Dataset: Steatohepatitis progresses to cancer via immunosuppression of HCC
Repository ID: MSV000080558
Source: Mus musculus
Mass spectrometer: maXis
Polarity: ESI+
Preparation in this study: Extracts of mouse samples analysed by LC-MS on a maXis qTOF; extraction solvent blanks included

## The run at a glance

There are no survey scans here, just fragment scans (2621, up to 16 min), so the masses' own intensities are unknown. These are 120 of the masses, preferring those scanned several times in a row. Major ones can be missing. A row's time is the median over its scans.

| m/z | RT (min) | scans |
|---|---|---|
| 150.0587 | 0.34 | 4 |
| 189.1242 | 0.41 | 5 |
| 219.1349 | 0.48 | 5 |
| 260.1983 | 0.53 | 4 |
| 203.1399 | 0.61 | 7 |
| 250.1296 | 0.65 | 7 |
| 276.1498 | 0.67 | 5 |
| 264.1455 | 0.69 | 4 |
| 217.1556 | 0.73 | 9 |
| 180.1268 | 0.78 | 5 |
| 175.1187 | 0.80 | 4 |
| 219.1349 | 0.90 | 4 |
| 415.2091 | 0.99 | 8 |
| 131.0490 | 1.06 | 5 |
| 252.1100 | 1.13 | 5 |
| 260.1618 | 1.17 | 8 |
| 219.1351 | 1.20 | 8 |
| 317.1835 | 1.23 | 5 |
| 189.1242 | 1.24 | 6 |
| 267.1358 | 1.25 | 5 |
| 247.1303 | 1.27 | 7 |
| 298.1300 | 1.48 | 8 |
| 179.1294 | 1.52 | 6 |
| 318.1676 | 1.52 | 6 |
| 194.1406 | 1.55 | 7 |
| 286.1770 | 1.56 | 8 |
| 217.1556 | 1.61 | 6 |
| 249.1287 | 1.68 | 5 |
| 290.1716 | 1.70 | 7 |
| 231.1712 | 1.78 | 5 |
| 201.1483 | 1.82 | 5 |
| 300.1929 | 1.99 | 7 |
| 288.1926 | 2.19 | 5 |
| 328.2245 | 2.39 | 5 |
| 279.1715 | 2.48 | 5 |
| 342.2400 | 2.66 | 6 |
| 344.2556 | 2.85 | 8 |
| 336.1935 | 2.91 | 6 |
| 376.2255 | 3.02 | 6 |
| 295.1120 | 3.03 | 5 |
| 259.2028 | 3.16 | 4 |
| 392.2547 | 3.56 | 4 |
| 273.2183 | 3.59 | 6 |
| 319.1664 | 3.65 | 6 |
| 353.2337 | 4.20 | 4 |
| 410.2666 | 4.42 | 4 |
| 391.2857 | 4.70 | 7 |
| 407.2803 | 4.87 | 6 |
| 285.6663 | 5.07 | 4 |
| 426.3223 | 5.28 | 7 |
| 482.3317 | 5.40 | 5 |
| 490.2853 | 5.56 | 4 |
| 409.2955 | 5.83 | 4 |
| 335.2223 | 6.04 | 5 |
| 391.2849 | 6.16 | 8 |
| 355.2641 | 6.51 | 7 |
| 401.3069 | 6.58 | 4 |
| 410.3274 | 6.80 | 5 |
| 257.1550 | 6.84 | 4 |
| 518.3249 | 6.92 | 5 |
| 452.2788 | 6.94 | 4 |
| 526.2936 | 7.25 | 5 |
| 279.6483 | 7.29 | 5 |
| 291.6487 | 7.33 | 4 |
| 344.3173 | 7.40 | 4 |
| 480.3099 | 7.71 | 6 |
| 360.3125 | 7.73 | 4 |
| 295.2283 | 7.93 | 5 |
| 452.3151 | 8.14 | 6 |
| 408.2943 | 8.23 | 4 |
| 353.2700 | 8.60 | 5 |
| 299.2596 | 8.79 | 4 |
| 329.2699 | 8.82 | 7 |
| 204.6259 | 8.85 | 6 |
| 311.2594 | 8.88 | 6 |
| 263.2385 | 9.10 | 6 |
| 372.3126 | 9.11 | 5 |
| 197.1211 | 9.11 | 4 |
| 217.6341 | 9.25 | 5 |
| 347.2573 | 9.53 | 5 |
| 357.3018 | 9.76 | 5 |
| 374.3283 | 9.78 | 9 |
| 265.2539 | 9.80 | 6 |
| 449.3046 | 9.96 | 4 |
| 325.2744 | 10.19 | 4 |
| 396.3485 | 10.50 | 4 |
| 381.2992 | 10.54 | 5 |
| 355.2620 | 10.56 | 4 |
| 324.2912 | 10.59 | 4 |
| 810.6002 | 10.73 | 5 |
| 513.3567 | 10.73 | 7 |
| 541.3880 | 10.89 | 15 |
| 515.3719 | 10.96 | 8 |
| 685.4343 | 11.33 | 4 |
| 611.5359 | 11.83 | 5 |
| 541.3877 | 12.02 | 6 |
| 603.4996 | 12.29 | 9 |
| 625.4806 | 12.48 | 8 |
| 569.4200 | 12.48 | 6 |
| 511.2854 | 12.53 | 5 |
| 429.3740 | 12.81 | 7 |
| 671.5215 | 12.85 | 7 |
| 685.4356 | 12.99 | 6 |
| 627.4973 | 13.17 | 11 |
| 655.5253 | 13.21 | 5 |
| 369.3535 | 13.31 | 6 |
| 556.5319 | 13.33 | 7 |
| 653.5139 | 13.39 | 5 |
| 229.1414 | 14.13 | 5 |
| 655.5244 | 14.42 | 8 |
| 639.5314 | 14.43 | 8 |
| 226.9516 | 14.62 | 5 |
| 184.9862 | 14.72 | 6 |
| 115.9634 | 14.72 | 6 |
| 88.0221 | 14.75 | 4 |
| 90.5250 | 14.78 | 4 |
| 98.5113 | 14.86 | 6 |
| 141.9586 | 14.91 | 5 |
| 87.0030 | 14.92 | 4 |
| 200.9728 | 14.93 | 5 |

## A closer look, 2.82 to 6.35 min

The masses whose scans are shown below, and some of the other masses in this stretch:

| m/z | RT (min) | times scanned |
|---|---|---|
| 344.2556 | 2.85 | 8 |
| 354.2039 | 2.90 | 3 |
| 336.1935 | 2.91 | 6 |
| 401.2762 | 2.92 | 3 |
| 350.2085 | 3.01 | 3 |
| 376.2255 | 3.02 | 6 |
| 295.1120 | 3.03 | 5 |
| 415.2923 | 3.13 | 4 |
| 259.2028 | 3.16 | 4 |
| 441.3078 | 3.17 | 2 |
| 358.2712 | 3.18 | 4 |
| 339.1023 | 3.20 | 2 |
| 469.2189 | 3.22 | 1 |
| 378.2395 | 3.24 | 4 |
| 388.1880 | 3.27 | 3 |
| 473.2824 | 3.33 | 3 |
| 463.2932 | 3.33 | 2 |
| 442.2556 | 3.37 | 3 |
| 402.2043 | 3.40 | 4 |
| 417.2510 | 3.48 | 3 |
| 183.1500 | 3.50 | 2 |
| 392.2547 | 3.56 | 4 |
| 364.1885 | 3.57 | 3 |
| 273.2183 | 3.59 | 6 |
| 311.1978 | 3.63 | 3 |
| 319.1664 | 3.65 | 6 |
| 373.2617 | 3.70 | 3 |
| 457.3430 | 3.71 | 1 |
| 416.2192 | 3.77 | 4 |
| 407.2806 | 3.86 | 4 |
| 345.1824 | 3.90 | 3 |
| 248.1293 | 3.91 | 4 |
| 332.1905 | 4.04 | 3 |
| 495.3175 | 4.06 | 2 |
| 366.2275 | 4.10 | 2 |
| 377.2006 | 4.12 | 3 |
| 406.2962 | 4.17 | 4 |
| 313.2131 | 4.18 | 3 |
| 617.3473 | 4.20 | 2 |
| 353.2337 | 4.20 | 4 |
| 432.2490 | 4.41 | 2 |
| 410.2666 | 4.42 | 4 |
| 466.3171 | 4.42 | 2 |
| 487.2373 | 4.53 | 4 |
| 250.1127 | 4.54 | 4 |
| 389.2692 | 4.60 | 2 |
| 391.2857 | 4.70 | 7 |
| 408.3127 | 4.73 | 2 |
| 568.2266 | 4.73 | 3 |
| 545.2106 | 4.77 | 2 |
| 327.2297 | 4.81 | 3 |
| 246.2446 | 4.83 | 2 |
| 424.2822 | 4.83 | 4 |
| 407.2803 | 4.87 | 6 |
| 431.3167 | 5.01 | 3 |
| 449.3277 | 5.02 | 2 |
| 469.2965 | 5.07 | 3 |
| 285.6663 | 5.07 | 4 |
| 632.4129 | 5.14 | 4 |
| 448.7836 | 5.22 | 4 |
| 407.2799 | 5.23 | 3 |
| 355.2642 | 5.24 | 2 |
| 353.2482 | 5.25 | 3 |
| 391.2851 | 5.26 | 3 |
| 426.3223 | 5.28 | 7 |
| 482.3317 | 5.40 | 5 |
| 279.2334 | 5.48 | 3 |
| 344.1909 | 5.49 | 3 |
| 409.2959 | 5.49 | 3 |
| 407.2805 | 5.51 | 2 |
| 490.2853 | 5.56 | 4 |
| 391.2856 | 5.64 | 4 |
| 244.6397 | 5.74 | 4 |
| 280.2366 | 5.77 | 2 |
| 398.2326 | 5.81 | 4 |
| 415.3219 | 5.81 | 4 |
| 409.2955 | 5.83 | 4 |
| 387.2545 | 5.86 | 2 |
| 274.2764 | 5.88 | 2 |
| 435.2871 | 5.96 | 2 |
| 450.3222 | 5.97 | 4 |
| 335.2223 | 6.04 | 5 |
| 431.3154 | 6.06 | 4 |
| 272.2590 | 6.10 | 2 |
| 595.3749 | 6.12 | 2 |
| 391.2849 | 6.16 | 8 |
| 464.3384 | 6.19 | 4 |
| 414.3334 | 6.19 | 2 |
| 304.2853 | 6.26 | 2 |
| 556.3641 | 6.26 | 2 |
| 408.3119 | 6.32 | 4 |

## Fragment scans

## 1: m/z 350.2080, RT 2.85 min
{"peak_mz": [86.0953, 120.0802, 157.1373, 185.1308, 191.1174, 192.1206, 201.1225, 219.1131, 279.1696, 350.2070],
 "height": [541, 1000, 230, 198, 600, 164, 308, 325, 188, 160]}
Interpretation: Ion C18H28N3O4+, likely [M+H]+ of C18H27N3O4; structure open.
Chance of each structure for C18H27N3O4 [M+H]+:
Ala-Phe-Leu, CC(C)CC(NC(=O)C(Cc1ccccc1)NC(=O)C(C)N)C(=O)O (14%)
Ala-Phe-Ile, CCC(C)C(NC(=O)C(Cc1ccccc1)NC(=O)C(C)N)C(=O)O (11%)
Phe-Ala-Ile, CCC(C)C(NC(=O)C(C)NC(=O)C(N)Cc1ccccc1)C(=O)O (10%)
Leu-Ala-Phe, CC(C)CC(N)C(=O)NC(C)C(=O)NC(Cc1ccccc1)C(=O)O (5%)
Phe-Ala-Leu, CC(C)CC(NC(=O)C(C)NC(=O)C(N)Cc1ccccc1)C(=O)O (5%)
something else (55%)
Peak formulas, by exact mass:
120.0802: C8H10N+
191.1174: C11H15N2O+
201.1225: C9H17N2O3+
219.1131: C12H15N2O2+
279.1696: C15H23N2O3+
350.2070: precursor

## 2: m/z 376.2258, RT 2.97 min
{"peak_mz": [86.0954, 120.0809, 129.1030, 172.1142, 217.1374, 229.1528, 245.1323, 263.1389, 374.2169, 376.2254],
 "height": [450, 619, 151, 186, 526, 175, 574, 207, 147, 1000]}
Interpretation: The ion is C20H30N3O4+. This scan alone may not settle the call.

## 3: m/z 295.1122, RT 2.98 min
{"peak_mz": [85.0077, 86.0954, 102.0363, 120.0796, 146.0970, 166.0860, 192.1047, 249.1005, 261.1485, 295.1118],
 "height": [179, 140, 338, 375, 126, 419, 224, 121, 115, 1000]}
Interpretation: Tentative composition C14H19N2O3S+.

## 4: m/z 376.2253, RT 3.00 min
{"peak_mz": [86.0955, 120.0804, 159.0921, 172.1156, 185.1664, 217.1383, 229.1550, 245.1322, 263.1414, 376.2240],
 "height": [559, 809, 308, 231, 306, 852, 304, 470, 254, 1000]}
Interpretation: Ion C20H30N3O4+, likely [M+H]+ of C20H29N3O4; structure open.
Chance of each structure for C20H29N3O4 [M+H]+:
Phe-Pro-Ile, CCC(C)C(NC(=O)C1CCCN1C(=O)C(N)Cc1ccccc1)C(=O)O (15%)
Leu-Phe-Pro, CC(C)CC(N)C(=O)NC(Cc1ccccc1)C(=O)N1CCCC1C(=O)O (6%)
Pro-Phe-Ile, CCC(C)C(NC(=O)C(Cc1ccccc1)NC(=O)C1CCCN1)C(=O)O (6%)
something else (73%)
Peak formulas, by exact mass:
86.0955: C5H12N+
120.0804: C8H10N+
159.0921: C10H11N2+
229.1550: C11H21N2O3+
245.1322: C19H17+
376.2240: precursor

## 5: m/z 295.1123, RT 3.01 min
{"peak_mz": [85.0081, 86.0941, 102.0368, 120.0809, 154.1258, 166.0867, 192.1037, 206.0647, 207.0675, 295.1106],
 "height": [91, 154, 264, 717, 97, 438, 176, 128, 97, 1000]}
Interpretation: Tentative composition C14H19N2O3S+.
Peak formulas, by exact mass:
102.0368: C4H8NS+
120.0809: C8H10N+
166.0867: C9H12NO2+
295.1106: precursor

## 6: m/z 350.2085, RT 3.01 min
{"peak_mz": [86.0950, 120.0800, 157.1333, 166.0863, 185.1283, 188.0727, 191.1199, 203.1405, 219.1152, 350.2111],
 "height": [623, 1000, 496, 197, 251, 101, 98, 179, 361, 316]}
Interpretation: [M+H]+ of C18H27N3O4; a weak lead is Ala-Leu-Phe, CC(C)CC(NC(=O)C(C)N)C(=O)NC(Cc1ccccc1)C(=O)O or something close to it.
Chance of each structure for C18H27N3O4 [M+H]+:
Ala-Leu-Phe, CC(C)CC(NC(=O)C(C)N)C(=O)NC(Cc1ccccc1)C(=O)O (40%)
Ala-Ile-Phe, CCC(C)C(NC(=O)C(C)N)C(=O)NC(Cc1ccccc1)C(=O)O (4%)
Ala-Phe-Leu, CC(C)CC(NC(=O)C(Cc1ccccc1)NC(=O)C(C)N)C(=O)O (3%)
something else (53%)
Peak formulas, by exact mass:
120.0800: C8H10N+
157.1333: C8H17N2O+
166.0863: C9H12NO2+
185.1283: C9H17N2O2+
203.1405: C12H17N3+•
350.2111: precursor

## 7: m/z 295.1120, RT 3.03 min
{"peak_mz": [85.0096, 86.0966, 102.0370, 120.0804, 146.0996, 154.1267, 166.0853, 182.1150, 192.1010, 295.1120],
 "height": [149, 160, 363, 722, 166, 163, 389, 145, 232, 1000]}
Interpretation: Ion C14H19N2O3S+, likely [M+H]+ of C14H18N2O3S; structure open. Likely class: Carboxylic acids and derivatives.
Chance of each structure for C14H18N2O3S [M+H]+:
CC1NC(C(=O)NC(Cc2ccccc2)C(=O)O)CS1 (47%)
something else (53%)
Peak formulas, by exact mass:
85.0096: C4H5S+
86.0966: C5H12N+
102.0370: C4H8NS+
120.0804: C8H10N+
166.0853: C9H12NO2+
192.1010: C11H14NO2+
295.1120: precursor

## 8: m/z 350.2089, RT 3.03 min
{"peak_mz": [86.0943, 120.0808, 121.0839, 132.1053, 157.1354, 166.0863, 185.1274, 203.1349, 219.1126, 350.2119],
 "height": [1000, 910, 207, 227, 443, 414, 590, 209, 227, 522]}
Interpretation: Small ions: 120.0808 C8H10N+. Often a marker: 120.0808 (phenylalanine immonium); isomers are possible.

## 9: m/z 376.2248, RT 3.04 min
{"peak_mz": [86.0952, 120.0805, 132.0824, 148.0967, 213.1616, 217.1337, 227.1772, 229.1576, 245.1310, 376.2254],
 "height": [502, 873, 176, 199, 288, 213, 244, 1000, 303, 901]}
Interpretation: Tentative composition C20H30N3O4+.
Chance of each structure for C20H29N3O4 [M+H]+:
Phe-Pro-Ile, CCC(C)C(NC(=O)C1CCCN1C(=O)C(N)Cc1ccccc1)C(=O)O (35%)
Ile-Phe-Pro, CCC(C)C(N)C(=O)NC(Cc1ccccc1)C(=O)N1CCCC1C(=O)O (4%)
something else (61%)
Peak formulas, by exact mass:
120.0805: C8H10N+
148.0967: C6H14NO3+
217.1337: C13H17N2O+
245.1310: C19H17+
376.2254: precursor

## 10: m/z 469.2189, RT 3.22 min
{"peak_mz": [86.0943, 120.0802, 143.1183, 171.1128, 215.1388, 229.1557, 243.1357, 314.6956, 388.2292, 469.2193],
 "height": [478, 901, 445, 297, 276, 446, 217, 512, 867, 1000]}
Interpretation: Small ions: 143.1183 C7H15N2O+, 120.0802 C8H10N+. Often a marker: 120.0802 (phenylalanine immonium); isomers are possible.

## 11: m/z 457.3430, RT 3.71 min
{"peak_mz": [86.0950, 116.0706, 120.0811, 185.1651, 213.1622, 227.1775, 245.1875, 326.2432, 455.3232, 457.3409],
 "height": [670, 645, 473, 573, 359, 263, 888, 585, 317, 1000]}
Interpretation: Small ions: 120.0811 C8H10N+, 116.0706 C5H10NO2+. Often a marker: 120.0811 (phenylalanine immonium); isomers are possible.

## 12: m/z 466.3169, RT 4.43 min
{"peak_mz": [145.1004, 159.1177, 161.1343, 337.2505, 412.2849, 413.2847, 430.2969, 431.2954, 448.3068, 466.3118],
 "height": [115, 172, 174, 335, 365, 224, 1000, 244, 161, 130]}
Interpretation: The ion is C26H44NO6+. Likely class: Steroids and steroid derivatives.
Chance of each structure for C26H43NO6 [M+H]+:
glycohyocholic acid, CC(CCC(=O)NCC(=O)O)C1CCC2C3C(O)C(O)C4CC(O)CCC4(C)C3CCC12C (21%)
CC(CCC(=O)NCC(=O)O)C1CCC2C3(O)CCC4CC(O)CCC4(C)C3CC(O)C12C (5%)
something else (74%)
Peak formulas, by exact mass:
145.1004: C11H13+
159.1177: C12H15+
337.2505: C24H33O+
412.2849: C26H38NO3+
430.2969: C26H40NO4+
448.3068: C26H42NO5+
466.3118: precursor

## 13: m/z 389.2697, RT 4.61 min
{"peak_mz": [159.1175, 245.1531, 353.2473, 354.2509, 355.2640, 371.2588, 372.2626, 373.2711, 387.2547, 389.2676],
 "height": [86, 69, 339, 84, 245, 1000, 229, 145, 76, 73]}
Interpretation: The ion is C24H37O4+. May be an in-source fragment.
Peak formulas, by exact mass:
159.1175: C12H15+
245.1531: C16H21O2+
353.2473: C24H33O2+
371.2588: C24H35O3+
389.2676: precursor

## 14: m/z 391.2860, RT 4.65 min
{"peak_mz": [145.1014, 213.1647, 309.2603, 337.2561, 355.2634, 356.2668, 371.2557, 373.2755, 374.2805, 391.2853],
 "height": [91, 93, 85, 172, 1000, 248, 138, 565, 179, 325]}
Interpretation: The ion is C24H39O4+. Likely class: Steroids and steroid derivatives.
Peak formulas, by exact mass:
145.1014: C11H13+
213.1647: C16H21+
355.2634: C24H35O2+
373.2755: C24H37O3+
391.2853: precursor

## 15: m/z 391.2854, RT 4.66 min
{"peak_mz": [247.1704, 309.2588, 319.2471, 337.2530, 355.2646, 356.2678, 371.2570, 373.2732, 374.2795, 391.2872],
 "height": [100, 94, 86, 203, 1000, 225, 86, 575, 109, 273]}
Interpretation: The ion is C24H39O4+. Likely class: Steroids and steroid derivatives.
Peak formulas, by exact mass:
247.1704: C16H23O2+
309.2588: C23H33+
337.2530: C24H33O+
355.2646: C24H35O2+
373.2732: C24H37O3+
391.2872: precursor

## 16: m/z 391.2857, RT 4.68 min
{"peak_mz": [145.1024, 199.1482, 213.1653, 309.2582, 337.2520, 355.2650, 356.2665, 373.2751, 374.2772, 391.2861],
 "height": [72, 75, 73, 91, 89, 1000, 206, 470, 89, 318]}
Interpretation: The ion is C24H39O4+.
Peak formulas, by exact mass:
199.1482: C15H19+
309.2582: C23H33+
337.2520: C24H33O+
355.2650: C24H35O2+
373.2751: C24H37O3+
391.2861: precursor

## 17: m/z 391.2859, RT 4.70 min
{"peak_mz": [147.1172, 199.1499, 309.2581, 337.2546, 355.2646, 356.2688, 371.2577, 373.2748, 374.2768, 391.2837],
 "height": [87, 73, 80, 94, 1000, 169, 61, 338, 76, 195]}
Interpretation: The ion is C24H39O4+. Likely class: Steroids and steroid derivatives.
Peak formulas, by exact mass:
147.1172: C11H15+
309.2581: C23H33+
337.2546: C24H33O+
355.2646: C24H35O2+
373.2748: C24H37O3+
391.2837: precursor

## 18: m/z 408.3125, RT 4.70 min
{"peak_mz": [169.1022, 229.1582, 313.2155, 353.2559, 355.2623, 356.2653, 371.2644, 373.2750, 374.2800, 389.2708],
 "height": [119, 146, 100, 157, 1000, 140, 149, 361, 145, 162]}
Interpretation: Ion C24H42NO4+, likely [M+NH4]+ of C24H38O4; structure open.
Chance of each structure for C24H38O4 [M+NH4]+:
3a,7k-chenodeoxy-cholic-acid, CC(CCC(=O)O)C1CCC2C3C(=O)CC4CC(O)CCC4(C)C3CCC12C (26%)
7alpha-hydroxy-3-oxo-5beta-cholan-24-oate, CC(CCC(=O)O)C1CCC2C3C(O)CC4CC(=O)CCC4(C)C3CCC12C (13%)
12alpha-hydroxy-3-oxo-5beta-cholan-24-oate, CC(CCC(=O)O)C1CCC2C3CCC4CC(=O)CCC4(C)C3CC(O)C12C (4%)
12-Ketolithocholic acid, CC(CCC(=O)O)C1CCC2C3CCC4CC(O)CCC4(C)C3CC(=O)C12C (3%)
something else (54%)
Peak formulas, by exact mass:
313.2155: C21H29O2+
353.2559: C20H35NO4+•
355.2623: C24H35O2+
373.2750: C24H37O3+

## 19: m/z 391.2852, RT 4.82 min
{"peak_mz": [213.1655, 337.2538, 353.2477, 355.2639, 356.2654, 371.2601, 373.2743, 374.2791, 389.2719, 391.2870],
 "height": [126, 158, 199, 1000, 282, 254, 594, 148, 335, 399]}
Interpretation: Appears at about the same time as scan 18, and together they fit one molecule, C24H38O4, as [M+NH4]+ there and [M+H]+ here. That would make the ion C24H39O4+.
Peak formulas, by exact mass:
337.2538: C24H33O+
355.2639: C24H35O2+
373.2743: C24H37O3+
391.2870: precursor

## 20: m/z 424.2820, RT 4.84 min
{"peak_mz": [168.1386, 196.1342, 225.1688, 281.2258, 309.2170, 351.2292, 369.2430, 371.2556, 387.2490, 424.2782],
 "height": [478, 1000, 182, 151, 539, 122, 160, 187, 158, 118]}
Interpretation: Ion C22H38N3O5+, likely [M+H]+ of C22H37N3O5; structure open.
Peak formulas, by exact mass:
168.1386: C10H18NO+
196.1342: C11H18NO2+
281.2258: C21H29+
309.2170: C17H29N2O3+
351.2292: C19H31N2O4+
369.2430: C22H31N3O2+•
371.2556: C19H35N2O5+
424.2782: precursor

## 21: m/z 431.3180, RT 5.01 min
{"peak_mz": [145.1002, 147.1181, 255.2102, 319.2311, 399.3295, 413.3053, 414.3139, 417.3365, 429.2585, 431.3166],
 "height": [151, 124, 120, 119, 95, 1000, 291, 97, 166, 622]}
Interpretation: The ion is C27H43O4+.
Peak formulas, by exact mass:
145.1002: C11H13+
255.2102: C19H27+
413.3053: C27H41O3+
414.3139: C27H42O3+•
431.3166: precursor

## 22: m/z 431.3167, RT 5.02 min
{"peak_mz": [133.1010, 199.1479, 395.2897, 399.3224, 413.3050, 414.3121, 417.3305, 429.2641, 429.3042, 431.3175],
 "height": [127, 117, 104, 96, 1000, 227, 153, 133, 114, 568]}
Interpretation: The ion is C27H43O4+.
Peak formulas, by exact mass:
133.1010: C10H13+
199.1479: C15H19+
413.3050: C27H41O3+
414.3121: C27H42O3+•
431.3175: precursor

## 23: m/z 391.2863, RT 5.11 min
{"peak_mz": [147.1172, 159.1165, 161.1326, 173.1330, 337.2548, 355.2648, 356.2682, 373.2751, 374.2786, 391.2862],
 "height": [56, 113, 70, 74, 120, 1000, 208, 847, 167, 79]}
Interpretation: The ion is C24H39O4+. Likely class: Steroids and steroid derivatives. May be an in-source fragment.
Peak formulas, by exact mass:
147.1172: C11H15+
159.1165: C12H15+
161.1326: C12H17+
173.1330: C13H17+
355.2648: C24H35O2+
373.2751: C24H37O3+
391.2862: precursor

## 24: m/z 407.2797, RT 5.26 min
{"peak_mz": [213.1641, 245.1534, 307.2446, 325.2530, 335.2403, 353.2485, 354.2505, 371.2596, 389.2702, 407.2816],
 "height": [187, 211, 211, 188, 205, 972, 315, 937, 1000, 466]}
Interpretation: Tentative: 3-alpha-7-beta-12-keto (C24H38O5, [M+H]+), CC(CCC(=O)O)C1CCC2C3C(O)CC4CC(O)CCC4(C)C3CC(=O)C12C, or a close isomer.
Peak formulas, by exact mass:
213.1641: C16H21+
245.1534: C16H21O2+
325.2530: C23H33O+
353.2485: C24H33O2+
371.2596: C24H35O3+
389.2702: C24H37O4+
407.2816: precursor

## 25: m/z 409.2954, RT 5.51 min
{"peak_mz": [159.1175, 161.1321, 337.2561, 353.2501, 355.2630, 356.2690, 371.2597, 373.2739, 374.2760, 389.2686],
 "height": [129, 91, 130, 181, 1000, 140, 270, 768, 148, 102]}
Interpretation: C24H40O5, [M+H]+: Muricholic acid or an isomer (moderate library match). CC(CCC(=O)O)C1CCC2C3C(O)C(O)C4CC(O)CCC4(C)C3CCC12C The isomer cholic acid (CC(CCC(=O)O)C1CCC2C3C(O)CC4CC(O)CCC4(C)C3CC(O)C12C) fits about as well.
Peak formulas, by exact mass:
159.1175: C12H15+
161.1321: C12H17+
355.2630: C24H35O2+
373.2739: C24H37O3+

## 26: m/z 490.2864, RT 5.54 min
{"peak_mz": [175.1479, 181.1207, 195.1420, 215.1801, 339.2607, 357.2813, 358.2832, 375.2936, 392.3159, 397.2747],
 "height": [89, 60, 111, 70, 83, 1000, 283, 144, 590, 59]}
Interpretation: The ion is C24H44NO7S+. Likely class: Steroids and steroid derivatives.
Peak formulas, by exact mass:
175.1479: C13H19+
215.1801: C16H23+
357.2813: C21H41O2S+
375.2936: C21H43O3S+
392.3159: C24H42NO3+
397.2747: C23H41O3S+

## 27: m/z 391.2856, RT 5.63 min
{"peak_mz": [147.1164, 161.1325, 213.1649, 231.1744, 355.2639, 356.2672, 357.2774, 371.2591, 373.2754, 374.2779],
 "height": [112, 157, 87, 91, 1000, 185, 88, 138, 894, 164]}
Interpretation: The ion is C24H39O4+.
Peak formulas, by exact mass:
147.1164: C11H15+
161.1325: C12H17+
213.1649: C16H21+
231.1744: C16H23O+
355.2639: C24H35O2+
373.2754: C24H37O3+

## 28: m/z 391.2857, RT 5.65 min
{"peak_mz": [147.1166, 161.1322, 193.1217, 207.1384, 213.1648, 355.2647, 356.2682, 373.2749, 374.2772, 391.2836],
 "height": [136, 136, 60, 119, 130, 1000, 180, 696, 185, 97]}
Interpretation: The ion is C24H39O4+.
Peak formulas, by exact mass:
147.1166: C11H15+
161.1322: C12H17+
193.1217: C12H17O2+
207.1384: C13H19O2+
213.1648: C16H21+
355.2647: C24H35O2+
373.2749: C24H37O3+
391.2836: precursor

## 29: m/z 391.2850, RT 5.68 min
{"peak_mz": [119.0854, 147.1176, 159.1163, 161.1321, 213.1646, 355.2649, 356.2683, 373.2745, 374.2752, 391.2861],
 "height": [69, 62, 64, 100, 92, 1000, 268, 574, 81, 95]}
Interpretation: The ion is C24H39O4+. Likely class: Steroids and steroid derivatives.
Peak formulas, by exact mass:
119.0854: C9H11+
147.1176: C11H15+
159.1163: C12H15+
161.1321: C12H17+
213.1646: C16H21+
355.2649: C24H35O2+
373.2745: C24H37O3+
391.2861: precursor

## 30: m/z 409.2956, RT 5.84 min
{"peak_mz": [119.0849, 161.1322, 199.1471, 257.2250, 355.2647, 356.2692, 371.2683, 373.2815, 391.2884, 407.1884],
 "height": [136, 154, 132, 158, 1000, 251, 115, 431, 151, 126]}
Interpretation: The ion is C24H41O5+. Likely class: Steroids and steroid derivatives.
Chance of each structure for C24H40O5 [M+H]+:
1,3,12-Trihydroxycholan-24-oic acid, CC(CCC(=O)O)C1CCC2C3CCC4CC(O)CC(O)C4(C)C3CC(O)C12C (4%)
Muricholic acid, CC(CCC(=O)O)C1CCC2C3C(O)C(O)C4CC(O)CCC4(C)C3CCC12C (4%)
cholic acid, CC(CCC(=O)O)C1CCC2C3C(O)CC4CC(O)CCC4(C)C3CC(O)C12C (3%)
something else (89%)
Peak formulas, by exact mass:
119.0849: C9H11+
161.1322: C12H17+
199.1471: C15H19+
257.2250: C19H29+
355.2647: C24H35O2+

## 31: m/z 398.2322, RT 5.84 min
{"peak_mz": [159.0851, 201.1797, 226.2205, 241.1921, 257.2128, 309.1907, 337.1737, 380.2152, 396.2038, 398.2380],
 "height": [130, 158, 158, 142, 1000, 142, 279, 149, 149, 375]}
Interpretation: LPE 12:0, C17H36NO7P, [M+H]+; lysophosphatidylethanolamine by its class-specific fragments.

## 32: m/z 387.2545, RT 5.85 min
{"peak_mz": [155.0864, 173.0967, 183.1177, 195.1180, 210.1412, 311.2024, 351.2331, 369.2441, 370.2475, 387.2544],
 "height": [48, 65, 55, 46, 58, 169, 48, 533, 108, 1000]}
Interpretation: The ion is C24H35O4+. Likely class: Steroids and steroid derivatives.
Peak formulas, by exact mass:
155.0864: C12H11+
173.0967: C12H13O+
183.1177: C14H15+
195.1180: C15H15+
210.1412: C16H18+•
311.2024: C21H27O2+
351.2331: C24H31O2+
369.2441: C24H33O3+
387.2544: precursor

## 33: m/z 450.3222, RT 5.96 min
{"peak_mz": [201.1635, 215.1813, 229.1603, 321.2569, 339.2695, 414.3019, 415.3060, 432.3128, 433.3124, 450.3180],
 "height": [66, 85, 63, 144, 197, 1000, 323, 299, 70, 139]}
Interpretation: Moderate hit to Glycoursodeoxycholic acid, N(CC(=O)O)C(=O)CCC(C)C1CCC2C3C(O)CC4CC(O)CCC4(C)C3CCC12C; C26H43NO5 as [M+H]+. The formula is firmer than the structure. The isomer Glycohyodeoxycholic acid (CC(CCC(=O)NCC(=O)O)C1CCC2C3CC(O)C4CC(O)CCC4(C)C3CCC12C) fits about as well.
Peak formulas, by exact mass:
201.1635: C15H21+
321.2569: C24H33+
339.2695: C24H35O+
414.3019: C26H40NO3+
432.3128: C26H42NO4+
450.3180: precursor

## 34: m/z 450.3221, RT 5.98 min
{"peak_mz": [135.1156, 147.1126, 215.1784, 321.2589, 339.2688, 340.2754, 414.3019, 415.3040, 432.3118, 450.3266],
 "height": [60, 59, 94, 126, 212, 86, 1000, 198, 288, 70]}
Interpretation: Level 3: C26H43NO5 | [M+H]+ | Glycoursodeoxycholic acid or isomer | C1CC(O)CC2CC(O)C3C(CCC4(C)C(C(C)CCC(=O)NCC(=O)O)CCC34)C12C Could also be Glycohyodeoxycholic acid (CC(CCC(=O)NCC(=O)O)C1CCC2C3CC(O)C4CC(O)CCC4(C)C3CCC12C).
Peak formulas, by exact mass:
215.1784: C16H23+
321.2589: C24H33+
339.2688: C24H35O+
414.3019: C26H40NO3+
432.3118: C26H42NO4+
450.3266: precursor

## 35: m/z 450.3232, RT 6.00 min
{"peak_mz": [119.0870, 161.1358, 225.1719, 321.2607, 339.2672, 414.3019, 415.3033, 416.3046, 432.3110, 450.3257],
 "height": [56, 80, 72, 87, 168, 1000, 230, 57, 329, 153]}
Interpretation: [M+H]+ of C26H43NO5: Glycoursodeoxycholic acid, CC(CCC(=O)NCC(=O)O)C1CCC2C3C(O)CC4CC(O)CCC4(C)C3CCC12C, or an isomer much like it.
Peak formulas, by exact mass:
339.2672: C24H35O+
414.3019: C26H40NO3+
432.3110: C26H42NO4+
450.3257: precursor

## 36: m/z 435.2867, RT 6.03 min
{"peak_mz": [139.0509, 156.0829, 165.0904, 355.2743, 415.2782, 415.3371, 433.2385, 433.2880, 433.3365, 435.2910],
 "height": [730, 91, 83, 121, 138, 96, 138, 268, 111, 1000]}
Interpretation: Losses from the precursor: HF to 415.2782.

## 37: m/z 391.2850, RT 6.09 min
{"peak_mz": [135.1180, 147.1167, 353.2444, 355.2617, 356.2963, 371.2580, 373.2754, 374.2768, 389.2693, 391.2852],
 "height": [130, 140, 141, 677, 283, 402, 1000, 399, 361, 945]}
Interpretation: The ion is C24H39O4+.
Chance of each structure for C24H38O4 [M+H]+:
3a,7k-chenodeoxy-cholic-acid, CC(CCC(=O)O)C1CCC2C3C(=O)CC4CC(O)CCC4(C)C3CCC12C (7%)
3beta-Hydroxy-11-oxo-5beta-cholan-24-oic Acid, CC(CCC(=O)O)C1CCC2C3CCC4CC(O)CCC4(C)C3C(=O)CC12C (5%)
12alpha-hydroxy-3-oxo-5beta-cholan-24-oate, CC(CCC(=O)O)C1CCC2C3CCC4CC(=O)CCC4(C)C3CC(O)C12C (4%)
CC(CCC(=O)O)C1CCC2C3CC(=O)C4CC(O)CCC4(C)C3CCC12C (3%)
something else (81%)
Peak formulas, by exact mass:
147.1167: C11H15+
355.2617: C24H35O2+
373.2754: C24H37O3+
391.2852: precursor

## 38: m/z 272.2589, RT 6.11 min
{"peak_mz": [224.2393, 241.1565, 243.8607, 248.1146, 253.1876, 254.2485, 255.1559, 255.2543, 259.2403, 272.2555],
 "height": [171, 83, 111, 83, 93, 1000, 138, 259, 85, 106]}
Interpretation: The ion is C16H34NO2+.
Peak formulas, by exact mass:
254.2485: C16H32NO+
272.2555: precursor

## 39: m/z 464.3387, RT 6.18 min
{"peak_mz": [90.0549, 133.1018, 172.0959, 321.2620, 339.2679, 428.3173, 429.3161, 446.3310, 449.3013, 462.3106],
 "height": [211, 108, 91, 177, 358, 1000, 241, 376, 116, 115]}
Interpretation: The ion is C27H46NO5+. Likely class: Steroids and steroid derivatives.
Peak formulas, by exact mass:
90.0549: C3H8NO2+
133.1018: C10H13+
172.0959: C8H14NO3+
321.2620: C17H37O5+
339.2679: C24H35O+
428.3173: C27H42NO3+

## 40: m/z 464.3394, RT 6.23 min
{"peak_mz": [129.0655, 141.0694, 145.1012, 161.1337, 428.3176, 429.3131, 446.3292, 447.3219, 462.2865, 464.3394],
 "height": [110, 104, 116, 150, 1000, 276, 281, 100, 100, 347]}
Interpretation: The ion is C27H46NO5+.
Peak formulas, by exact mass:
141.0694: C11H9+
145.1012: C11H13+
428.3176: C27H42NO3+
446.3292: C27H44NO4+
464.3394: precursor

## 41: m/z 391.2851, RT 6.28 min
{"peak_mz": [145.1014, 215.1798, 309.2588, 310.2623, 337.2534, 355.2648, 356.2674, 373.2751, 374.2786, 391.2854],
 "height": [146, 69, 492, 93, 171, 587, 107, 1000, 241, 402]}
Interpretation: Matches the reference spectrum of 12-Ketolithocholic acid. Formula C24H38O4, ion [M+H]+, structure CC(CCC(=O)O)C1CCC2C3CCC4CC(O)CCC4(C)C3CC(=O)C12C.
Peak formulas, by exact mass:
145.1014: C11H13+
215.1798: C16H23+
309.2588: C23H33+
337.2534: C24H33O+
355.2648: C24H35O2+
373.2751: C24H37O3+
391.2854: precursor

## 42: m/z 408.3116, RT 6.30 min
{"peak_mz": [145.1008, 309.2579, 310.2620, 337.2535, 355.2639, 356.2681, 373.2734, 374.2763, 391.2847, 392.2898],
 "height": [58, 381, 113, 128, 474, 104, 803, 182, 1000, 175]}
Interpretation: [M+NH4]+ of C24H38O4. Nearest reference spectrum 12-Ketolithocholic acid, CC(CCC(=O)O)C1CCC2C3CCC4CC(O)CCC4(C)C3CC(=O)C12C; the fit is partial, so an isomer is as likely.
Peak formulas, by exact mass:
309.2579: C23H33+
337.2535: C24H33O+
355.2639: C24H35O2+
373.2734: C24H37O3+
391.2847: C24H39O4+

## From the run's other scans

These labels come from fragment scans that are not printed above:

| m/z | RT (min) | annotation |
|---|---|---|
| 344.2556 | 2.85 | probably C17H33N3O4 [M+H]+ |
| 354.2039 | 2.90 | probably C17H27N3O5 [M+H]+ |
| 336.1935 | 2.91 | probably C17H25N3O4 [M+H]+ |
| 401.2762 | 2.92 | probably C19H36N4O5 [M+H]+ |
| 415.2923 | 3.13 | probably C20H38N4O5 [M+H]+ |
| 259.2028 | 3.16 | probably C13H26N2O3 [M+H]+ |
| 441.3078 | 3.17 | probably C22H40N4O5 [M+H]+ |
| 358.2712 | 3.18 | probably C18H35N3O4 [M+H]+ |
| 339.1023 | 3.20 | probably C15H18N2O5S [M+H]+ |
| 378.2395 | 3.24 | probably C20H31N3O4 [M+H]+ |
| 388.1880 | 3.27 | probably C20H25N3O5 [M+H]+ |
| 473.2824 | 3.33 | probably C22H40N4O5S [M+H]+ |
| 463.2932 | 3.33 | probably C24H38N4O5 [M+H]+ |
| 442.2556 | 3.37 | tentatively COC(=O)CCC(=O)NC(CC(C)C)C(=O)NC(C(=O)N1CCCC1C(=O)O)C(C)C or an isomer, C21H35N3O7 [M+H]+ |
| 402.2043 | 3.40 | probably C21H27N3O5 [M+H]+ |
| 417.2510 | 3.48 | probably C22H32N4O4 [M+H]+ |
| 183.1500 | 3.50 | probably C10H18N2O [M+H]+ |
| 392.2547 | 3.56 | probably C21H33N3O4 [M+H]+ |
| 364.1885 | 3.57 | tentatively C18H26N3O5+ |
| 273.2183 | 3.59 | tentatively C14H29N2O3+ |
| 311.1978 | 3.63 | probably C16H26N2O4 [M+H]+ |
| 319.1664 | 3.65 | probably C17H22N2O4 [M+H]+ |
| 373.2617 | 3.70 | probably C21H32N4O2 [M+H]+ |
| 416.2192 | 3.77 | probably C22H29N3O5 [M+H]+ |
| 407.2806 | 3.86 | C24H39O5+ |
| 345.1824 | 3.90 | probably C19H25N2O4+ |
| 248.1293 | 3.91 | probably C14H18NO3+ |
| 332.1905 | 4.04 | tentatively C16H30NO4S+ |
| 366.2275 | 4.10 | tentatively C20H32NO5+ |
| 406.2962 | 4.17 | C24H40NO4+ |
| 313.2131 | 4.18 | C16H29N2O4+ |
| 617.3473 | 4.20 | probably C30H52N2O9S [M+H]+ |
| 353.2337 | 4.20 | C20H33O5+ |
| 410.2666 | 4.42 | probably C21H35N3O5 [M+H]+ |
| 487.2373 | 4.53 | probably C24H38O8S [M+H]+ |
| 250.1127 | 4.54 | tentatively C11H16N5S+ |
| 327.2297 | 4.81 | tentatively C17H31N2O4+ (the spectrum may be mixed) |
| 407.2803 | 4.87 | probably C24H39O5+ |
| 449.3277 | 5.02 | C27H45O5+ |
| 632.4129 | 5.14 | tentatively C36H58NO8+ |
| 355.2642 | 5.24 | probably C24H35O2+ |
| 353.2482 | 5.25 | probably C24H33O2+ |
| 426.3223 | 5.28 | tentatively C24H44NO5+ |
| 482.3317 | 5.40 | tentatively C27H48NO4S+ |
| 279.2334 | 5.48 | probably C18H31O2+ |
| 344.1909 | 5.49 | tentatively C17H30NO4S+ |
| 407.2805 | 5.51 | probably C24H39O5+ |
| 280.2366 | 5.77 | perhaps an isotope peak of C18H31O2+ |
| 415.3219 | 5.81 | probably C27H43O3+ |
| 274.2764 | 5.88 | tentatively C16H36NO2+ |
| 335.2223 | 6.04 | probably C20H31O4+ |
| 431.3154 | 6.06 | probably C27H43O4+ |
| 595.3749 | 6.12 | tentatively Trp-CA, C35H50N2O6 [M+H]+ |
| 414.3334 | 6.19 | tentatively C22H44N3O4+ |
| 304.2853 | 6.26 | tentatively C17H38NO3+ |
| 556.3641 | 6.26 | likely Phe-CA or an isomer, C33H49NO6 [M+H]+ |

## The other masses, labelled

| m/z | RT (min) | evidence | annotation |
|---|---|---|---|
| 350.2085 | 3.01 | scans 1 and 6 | tentatively Ala-Leu-Phe or an isomer, C18H27N3O4 [M+H]+ |
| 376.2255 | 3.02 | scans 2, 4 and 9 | probably C20H29N3O4 [M+H]+ |
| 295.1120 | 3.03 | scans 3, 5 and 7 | probably C14H18N2O3S [M+H]+ |
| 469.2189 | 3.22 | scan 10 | unknown |
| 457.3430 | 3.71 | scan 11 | unknown |
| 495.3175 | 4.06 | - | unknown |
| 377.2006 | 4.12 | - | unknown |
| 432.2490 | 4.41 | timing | probably [M+Na]+ of the molecule that gives 410.2666 (C21H35N3O5) |
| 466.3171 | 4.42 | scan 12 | C26H44NO6+ |
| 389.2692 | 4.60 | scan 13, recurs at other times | C24H37O4+ (perhaps background, or a peak's tail) |
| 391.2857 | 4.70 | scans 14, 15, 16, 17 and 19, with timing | probably [M+H]+ of the molecule that gives 408.3127 (C24H38O4) |
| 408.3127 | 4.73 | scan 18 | probably C24H38O4 [M+NH4]+ |
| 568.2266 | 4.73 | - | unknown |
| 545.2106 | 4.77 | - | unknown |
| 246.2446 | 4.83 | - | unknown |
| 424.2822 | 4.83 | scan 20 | probably C22H37N3O5 [M+H]+ |
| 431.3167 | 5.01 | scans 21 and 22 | C27H43O4+ |
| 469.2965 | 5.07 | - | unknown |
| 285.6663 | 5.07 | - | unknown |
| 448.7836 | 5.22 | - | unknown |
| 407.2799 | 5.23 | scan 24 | tentatively 3-alpha-7-beta-12-keto or an isomer, C24H38O5 [M+H]+ |
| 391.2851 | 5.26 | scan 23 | C24H39O4+ |
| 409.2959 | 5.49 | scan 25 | tentatively Muricholic acid or an isomer, C24H40O5 [M+H]+ |
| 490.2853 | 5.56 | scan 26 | C24H44NO7S+ |
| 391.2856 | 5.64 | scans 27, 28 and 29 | C24H39O4+ |
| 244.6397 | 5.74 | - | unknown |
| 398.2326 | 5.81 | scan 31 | LPE 12:0, C17H36NO7P [M+H]+ |
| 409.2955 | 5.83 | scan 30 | C24H41O5+ |
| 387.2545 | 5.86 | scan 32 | C24H35O4+ |
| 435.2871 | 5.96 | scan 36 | unknown |
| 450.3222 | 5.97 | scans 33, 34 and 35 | Glycoursodeoxycholic acid or an isomer, C26H43NO5 [M+H]+ |
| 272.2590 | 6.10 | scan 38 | C16H34NO2+ |
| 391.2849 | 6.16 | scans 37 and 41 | putatively 12-Ketolithocholic acid, C24H38O4 [M+H]+ |
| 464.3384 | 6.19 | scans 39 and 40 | C27H46NO5+ |
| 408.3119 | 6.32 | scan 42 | tentatively 12-Ketolithocholic acid or an isomer, C24H38O4 [M+NH4]+ |

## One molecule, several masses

- At 4.42 min, 2 masses probably come from one molecule, C21H35N3O5: 410.2666 [M+H]+ and 432.2490 [M+Na]+.
- At 4.73 min, 2 masses probably come from one molecule, C24H38O4: 408.3127 [M+NH4]+ and 391.2857 [M+H]+.